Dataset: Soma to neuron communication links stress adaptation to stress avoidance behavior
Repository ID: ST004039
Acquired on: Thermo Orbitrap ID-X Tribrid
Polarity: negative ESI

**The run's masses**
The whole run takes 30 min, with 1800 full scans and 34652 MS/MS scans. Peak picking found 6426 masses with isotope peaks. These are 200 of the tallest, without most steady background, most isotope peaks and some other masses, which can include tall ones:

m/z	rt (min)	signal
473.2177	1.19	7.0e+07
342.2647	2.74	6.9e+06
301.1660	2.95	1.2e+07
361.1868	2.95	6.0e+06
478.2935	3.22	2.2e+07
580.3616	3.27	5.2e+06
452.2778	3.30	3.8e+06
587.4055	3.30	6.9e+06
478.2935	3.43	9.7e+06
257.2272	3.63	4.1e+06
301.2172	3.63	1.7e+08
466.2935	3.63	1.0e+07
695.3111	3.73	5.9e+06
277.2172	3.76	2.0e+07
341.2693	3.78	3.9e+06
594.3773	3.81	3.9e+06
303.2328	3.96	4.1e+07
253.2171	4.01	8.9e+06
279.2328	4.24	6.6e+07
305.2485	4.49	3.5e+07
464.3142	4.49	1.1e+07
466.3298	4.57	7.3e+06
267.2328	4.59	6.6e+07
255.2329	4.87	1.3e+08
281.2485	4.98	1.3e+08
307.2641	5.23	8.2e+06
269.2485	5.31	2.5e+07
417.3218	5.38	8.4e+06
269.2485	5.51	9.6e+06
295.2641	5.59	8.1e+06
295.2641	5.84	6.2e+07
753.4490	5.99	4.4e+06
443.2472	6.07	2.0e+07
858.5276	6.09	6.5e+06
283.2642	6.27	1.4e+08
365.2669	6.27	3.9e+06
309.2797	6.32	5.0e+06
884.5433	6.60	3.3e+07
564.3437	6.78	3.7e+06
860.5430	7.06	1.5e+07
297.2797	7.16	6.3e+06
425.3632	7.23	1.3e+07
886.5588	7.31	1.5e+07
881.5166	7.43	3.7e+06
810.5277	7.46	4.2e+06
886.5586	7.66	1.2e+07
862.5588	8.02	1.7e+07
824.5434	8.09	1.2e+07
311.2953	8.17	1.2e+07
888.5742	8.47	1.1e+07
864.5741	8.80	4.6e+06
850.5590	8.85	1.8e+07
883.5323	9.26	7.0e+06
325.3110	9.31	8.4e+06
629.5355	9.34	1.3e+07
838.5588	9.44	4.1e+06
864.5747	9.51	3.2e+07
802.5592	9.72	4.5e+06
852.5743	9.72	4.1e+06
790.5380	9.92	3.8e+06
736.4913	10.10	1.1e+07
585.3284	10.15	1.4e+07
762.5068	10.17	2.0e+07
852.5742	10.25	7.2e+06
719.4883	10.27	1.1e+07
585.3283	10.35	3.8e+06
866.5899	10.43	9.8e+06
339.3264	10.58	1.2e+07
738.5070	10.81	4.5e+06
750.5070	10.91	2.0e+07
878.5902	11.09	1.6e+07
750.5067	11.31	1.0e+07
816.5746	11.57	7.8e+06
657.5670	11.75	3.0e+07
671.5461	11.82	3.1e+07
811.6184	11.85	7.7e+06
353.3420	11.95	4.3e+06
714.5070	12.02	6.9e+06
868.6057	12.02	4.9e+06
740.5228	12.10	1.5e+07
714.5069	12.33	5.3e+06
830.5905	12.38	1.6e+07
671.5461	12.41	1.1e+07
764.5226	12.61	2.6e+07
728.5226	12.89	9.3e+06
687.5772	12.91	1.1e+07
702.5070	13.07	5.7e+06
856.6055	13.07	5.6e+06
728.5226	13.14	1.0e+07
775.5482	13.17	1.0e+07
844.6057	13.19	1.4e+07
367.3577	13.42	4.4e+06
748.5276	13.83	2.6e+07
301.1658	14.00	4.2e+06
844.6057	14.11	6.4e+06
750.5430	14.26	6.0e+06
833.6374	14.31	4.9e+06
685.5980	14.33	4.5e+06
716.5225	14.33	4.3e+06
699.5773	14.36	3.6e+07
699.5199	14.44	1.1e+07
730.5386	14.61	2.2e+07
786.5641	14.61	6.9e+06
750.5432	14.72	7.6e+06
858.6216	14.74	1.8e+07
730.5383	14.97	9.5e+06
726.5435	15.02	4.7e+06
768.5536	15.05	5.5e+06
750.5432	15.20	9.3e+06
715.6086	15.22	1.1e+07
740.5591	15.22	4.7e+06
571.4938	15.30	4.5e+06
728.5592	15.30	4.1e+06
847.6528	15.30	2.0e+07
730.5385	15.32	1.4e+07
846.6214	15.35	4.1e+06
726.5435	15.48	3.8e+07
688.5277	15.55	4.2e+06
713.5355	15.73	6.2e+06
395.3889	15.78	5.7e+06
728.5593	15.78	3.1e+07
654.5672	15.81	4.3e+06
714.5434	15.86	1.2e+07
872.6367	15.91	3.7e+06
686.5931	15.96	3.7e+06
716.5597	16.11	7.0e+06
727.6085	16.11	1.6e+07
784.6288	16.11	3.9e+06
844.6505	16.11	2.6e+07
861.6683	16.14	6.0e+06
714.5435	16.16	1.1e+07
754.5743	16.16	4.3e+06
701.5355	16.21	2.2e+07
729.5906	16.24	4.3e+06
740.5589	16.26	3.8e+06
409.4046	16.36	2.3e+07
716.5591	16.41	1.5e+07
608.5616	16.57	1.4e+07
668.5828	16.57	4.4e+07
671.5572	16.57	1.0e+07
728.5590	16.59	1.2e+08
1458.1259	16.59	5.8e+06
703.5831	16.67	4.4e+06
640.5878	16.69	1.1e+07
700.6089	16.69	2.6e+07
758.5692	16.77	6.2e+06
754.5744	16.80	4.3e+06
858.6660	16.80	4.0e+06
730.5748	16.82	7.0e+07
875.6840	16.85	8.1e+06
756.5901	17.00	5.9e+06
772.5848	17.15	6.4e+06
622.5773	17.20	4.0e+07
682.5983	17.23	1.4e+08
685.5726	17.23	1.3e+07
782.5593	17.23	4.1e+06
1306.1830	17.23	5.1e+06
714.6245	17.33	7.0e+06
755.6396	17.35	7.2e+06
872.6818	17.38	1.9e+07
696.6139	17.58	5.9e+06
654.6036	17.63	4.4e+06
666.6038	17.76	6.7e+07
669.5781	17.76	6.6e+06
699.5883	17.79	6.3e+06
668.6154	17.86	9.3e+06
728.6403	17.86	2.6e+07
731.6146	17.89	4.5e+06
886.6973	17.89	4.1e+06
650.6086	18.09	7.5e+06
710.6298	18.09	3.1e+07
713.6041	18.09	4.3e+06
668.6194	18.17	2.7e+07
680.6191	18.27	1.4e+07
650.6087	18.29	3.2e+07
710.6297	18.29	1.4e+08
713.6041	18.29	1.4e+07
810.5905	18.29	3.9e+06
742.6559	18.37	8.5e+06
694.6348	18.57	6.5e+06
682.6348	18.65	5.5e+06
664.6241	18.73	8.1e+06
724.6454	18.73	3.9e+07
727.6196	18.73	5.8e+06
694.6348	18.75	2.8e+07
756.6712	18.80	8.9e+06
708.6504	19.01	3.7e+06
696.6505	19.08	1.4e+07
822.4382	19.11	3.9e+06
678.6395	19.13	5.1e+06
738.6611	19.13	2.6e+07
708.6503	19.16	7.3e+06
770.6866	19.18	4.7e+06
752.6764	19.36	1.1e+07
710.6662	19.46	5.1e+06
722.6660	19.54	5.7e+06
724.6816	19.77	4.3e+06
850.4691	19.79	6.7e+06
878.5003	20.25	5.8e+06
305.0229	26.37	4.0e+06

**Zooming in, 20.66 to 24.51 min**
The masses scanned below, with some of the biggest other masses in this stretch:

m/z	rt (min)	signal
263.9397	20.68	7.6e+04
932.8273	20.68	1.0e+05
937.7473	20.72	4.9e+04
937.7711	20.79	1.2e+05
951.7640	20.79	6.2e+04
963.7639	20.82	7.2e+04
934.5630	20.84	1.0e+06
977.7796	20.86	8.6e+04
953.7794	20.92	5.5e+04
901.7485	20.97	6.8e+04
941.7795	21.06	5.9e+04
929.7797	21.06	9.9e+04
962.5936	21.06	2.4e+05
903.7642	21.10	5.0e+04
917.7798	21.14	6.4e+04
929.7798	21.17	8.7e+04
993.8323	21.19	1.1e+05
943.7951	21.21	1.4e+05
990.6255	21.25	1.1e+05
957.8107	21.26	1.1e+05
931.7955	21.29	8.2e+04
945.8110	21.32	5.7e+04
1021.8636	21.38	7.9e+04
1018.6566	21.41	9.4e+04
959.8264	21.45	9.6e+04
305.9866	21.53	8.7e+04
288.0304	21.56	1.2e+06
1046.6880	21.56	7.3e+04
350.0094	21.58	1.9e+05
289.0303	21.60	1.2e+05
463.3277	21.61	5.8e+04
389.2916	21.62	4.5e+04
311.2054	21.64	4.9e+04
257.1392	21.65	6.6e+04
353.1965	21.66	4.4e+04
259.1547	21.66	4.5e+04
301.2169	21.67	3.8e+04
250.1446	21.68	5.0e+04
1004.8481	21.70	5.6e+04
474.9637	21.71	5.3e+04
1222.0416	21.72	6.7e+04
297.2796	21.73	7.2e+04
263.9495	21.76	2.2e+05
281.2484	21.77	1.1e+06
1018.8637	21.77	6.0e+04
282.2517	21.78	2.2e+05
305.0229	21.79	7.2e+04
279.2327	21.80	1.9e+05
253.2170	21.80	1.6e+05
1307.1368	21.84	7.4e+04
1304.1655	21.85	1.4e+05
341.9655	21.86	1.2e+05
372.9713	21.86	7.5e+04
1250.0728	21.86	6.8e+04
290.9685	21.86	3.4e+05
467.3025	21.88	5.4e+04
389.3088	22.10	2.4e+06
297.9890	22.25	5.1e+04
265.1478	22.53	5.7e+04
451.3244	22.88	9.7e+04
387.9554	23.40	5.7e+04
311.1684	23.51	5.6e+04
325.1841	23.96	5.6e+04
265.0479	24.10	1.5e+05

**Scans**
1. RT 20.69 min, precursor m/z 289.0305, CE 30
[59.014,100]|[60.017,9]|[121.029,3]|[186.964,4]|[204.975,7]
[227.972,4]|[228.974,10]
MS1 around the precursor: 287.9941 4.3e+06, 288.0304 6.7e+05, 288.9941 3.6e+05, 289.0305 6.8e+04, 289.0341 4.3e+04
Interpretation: Tentative formulas, best first: C9H9N2O9-, score 0.64. Top candidate: [M-H]- of C9H10N2O9. If C9H9N2O9-: assigned ions: 204.975 C4HN2O8-, 59.014 C2H3O2-. The spectrum may be mixed.

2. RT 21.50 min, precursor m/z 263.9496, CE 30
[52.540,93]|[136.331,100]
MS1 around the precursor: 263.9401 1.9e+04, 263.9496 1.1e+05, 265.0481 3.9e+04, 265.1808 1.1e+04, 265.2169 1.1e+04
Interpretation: Likely inorganic or metal-containing ion. A better scan would help confirm this.

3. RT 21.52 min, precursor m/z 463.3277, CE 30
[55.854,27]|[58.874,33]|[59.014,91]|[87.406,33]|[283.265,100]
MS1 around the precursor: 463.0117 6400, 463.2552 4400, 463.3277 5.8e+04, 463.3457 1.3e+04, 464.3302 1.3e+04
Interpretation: Tentative composition C24H47O8-. A better scan would help confirm this.
Peaks: 59.014: C2H3O2-; 283.265: C18H35O2-

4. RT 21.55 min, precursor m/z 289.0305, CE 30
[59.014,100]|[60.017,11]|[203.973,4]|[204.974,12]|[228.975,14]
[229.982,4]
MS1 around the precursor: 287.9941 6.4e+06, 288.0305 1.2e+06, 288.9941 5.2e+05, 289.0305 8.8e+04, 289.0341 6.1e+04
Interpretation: No confident match or formula. The spectrum may be mixed.

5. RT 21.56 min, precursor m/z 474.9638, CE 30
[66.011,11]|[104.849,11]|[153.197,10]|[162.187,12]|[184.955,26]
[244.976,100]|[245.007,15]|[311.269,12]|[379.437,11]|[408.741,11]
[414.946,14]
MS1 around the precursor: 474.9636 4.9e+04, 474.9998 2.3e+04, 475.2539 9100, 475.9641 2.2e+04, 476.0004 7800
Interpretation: Likely inorganic or metal-containing ion. A better scan would help confirm this.

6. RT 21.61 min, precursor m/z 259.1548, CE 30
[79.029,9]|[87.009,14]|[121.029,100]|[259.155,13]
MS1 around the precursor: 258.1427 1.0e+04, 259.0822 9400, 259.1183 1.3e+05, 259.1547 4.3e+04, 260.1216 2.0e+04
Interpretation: Tentative composition C13H23O5-. The spectrum may be mixed.
Peaks: 87.009: C3H3O3-; 121.029: C7H5O2-; 259.155: C13H23O5- precursor

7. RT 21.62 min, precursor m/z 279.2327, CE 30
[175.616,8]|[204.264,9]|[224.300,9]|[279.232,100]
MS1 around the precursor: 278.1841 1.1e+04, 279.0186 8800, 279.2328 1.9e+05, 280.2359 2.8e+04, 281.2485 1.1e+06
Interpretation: Composition C18H31O2-; not identified further. A better scan would help confirm this.

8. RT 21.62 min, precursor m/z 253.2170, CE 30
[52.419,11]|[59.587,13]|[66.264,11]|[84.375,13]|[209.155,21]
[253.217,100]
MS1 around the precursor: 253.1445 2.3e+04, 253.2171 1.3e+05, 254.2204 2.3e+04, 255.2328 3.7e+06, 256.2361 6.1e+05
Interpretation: Composition C16H29O2-; not identified further. A better scan would help confirm this.

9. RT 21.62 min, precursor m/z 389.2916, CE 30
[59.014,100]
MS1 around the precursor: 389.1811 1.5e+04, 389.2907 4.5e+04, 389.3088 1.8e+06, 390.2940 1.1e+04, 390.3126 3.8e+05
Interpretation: Composition C21H41O6-; not identified further. A better scan would help confirm this. The spectrum may be mixed.
Peaks: 59.014: C2H3O2-

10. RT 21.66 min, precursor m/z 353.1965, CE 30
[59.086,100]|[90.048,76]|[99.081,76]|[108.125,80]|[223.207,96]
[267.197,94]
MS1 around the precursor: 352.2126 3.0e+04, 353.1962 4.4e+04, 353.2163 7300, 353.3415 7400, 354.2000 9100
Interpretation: Composition C19H29O6-; not identified further.
Possible structures for C17H26O4 [M+CH3COO]- (probability): 6-Gingerol, CCCCCC(O)CC(=O)CCc1ccc(O)c(OC)c1, p=0.15; other, p=0.85
Peaks: 59.086: C4H11-; 90.048: C7H6-•; 99.081: C6H11O-; 223.207: C15H27O-; 267.197: C16H27O3- (C3H2O3 lost)

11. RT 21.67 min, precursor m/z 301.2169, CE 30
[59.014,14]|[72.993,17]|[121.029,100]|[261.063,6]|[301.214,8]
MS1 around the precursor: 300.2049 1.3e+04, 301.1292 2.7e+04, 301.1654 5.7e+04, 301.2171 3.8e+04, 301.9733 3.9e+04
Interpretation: C20H29O2-; most likely C20H30O2 as [M-H]-. No structure assigned.
Peaks: 59.014: C2H3O2-; 121.029: C7H5O2-; 301.214: C20H29O2- precursor

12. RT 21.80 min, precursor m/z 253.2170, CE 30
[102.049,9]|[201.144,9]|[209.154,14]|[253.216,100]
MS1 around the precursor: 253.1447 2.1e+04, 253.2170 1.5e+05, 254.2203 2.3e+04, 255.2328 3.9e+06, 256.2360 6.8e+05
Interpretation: C16H29O2-; most likely C16H30O2 as [M-H]-. No structure assigned.

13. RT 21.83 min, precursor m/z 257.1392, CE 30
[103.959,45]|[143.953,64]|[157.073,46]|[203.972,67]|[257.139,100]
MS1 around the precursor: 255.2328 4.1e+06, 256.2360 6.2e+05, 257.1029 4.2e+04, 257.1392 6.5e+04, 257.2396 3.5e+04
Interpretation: Tentative composition C13H21O5-. Another ion of the same compound would help confirm this. The spectrum may be mixed.

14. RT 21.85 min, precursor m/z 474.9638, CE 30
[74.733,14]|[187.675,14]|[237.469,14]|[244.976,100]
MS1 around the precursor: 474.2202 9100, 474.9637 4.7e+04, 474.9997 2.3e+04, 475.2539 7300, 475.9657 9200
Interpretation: Likely inorganic or metal-containing ion. A better scan would help confirm this.

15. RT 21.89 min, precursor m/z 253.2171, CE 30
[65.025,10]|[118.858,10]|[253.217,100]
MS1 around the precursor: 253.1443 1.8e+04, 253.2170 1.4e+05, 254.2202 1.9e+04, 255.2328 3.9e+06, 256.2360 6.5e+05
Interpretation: Tentative composition C16H29O2-. A better scan would help confirm this.

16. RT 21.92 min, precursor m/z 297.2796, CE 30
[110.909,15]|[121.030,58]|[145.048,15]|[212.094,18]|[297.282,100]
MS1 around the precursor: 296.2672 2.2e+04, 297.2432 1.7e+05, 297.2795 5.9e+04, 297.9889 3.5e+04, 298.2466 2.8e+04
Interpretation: Tentative composition C19H37O2-. The spectrum may be mixed.

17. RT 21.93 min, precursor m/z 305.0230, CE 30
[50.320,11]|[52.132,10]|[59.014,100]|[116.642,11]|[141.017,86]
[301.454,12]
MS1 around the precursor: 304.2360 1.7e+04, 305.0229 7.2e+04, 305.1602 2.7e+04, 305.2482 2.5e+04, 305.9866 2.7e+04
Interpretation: Probably not a sample metabolite as such: salt cluster ion, C8H12O8Na3-. The spectrum may be mixed.

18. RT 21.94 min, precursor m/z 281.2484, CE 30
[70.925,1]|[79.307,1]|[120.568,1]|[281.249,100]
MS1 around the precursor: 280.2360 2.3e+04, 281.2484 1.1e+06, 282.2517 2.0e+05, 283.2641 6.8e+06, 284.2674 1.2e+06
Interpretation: Tentative composition C18H33O2-. A better scan would help confirm this.

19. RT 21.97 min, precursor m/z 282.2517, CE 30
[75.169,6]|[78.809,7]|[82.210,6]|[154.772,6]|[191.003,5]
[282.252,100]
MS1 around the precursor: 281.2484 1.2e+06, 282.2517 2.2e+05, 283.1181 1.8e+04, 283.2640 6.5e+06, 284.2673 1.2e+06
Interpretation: Tentative composition C18H33O2-. What was isolated is the M+1 isotope of that ion.

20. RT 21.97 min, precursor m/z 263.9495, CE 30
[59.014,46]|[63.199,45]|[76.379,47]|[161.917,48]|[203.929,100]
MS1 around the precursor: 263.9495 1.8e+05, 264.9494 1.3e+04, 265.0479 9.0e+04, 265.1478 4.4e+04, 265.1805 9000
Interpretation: Likely inorganic or metal-containing ion.

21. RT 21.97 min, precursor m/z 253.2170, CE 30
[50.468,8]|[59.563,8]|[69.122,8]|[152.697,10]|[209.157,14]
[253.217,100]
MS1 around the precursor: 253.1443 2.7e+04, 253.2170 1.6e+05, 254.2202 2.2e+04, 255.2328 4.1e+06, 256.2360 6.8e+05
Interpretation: Tentative composition C16H29O2-. A better scan would help confirm this.

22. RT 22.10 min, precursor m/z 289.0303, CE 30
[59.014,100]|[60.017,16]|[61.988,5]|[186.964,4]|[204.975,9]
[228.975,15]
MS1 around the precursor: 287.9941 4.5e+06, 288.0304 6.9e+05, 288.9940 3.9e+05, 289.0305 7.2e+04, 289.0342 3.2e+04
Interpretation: No annotation. The spectrum may be mixed.

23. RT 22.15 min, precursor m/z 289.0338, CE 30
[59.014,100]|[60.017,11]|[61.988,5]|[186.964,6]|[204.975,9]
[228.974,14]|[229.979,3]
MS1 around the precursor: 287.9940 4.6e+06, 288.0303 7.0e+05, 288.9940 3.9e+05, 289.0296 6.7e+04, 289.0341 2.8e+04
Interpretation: Tentative formulas, best first: C9H10ClN4O5-, score 0.21. The spectrum may be mixed.

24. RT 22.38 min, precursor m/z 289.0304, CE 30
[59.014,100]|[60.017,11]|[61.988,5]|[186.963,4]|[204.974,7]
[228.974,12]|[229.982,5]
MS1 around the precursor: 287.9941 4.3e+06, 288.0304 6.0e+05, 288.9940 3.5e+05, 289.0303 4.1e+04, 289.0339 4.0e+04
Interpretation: Unassigned. The spectrum may be mixed.

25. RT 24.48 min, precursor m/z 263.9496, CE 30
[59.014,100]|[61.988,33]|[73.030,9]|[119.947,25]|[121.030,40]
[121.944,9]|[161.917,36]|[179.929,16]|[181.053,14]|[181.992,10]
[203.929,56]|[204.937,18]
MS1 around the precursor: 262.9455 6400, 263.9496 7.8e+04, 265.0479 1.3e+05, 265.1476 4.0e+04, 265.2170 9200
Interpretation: Losses from the precursor: C2H4O2 to 203.929. Tentative formulas, best first: C3H8NO7P2S-, score 0.11.

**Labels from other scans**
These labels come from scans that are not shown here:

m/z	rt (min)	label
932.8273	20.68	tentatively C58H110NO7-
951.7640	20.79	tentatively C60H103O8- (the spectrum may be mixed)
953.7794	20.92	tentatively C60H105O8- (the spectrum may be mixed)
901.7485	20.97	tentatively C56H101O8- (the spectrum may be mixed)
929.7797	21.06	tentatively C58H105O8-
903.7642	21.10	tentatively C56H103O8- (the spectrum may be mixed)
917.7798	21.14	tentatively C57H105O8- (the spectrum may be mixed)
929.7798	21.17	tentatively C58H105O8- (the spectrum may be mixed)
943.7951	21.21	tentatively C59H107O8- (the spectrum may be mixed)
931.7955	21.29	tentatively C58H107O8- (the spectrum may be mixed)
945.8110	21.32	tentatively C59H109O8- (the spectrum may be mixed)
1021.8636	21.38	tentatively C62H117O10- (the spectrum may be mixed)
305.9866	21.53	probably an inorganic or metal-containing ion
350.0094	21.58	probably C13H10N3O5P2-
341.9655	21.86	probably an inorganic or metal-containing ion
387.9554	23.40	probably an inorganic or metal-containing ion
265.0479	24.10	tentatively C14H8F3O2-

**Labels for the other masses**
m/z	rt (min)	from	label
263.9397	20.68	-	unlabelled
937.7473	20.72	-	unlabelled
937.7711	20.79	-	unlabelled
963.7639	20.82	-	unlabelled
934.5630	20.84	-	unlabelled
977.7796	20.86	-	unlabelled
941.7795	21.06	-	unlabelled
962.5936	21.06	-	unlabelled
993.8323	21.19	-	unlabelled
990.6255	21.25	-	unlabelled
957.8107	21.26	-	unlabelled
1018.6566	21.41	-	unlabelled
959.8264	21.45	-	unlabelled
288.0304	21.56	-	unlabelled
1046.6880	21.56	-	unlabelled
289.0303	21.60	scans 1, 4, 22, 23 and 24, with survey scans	probably an isotope peak of 288.0304
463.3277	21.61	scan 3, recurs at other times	tentatively C24H47O8- (perhaps background, or a peak's tail)
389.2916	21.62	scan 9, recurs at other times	probably C21H41O6- (the spectrum may be mixed) (perhaps background, or a peak's tail)
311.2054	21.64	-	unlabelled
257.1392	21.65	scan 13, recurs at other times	tentatively C13H21O5- (the spectrum may be mixed) (perhaps background, or a peak's tail)
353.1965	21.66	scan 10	C19H29O6-
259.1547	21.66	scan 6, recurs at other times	tentatively C13H23O5- (the spectrum may be mixed) (perhaps background, or a peak's tail)
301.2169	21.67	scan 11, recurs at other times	probably C20H30O2 [M-H]- (perhaps background, or a peak's tail)
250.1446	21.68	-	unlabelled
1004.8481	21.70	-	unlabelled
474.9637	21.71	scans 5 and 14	probably an inorganic or metal-containing ion
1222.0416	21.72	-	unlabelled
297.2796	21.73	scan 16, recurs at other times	tentatively C19H37O2- (the spectrum may be mixed) (perhaps background, or a peak's tail)
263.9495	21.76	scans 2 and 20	probably an inorganic or metal-containing ion
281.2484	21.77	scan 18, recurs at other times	tentatively C18H33O2- (perhaps background, or a peak's tail)
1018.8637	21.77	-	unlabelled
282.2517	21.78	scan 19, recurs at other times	perhaps an isotope peak of C18H33O2- (perhaps background, or a peak's tail)
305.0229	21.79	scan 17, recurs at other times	probably a salt cluster ion (perhaps background, or a peak's tail)
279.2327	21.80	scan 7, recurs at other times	probably C18H31O2- (perhaps background, or a peak's tail)
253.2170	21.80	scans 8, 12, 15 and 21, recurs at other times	probably C16H30O2 [M-H]- (perhaps background, or a peak's tail)
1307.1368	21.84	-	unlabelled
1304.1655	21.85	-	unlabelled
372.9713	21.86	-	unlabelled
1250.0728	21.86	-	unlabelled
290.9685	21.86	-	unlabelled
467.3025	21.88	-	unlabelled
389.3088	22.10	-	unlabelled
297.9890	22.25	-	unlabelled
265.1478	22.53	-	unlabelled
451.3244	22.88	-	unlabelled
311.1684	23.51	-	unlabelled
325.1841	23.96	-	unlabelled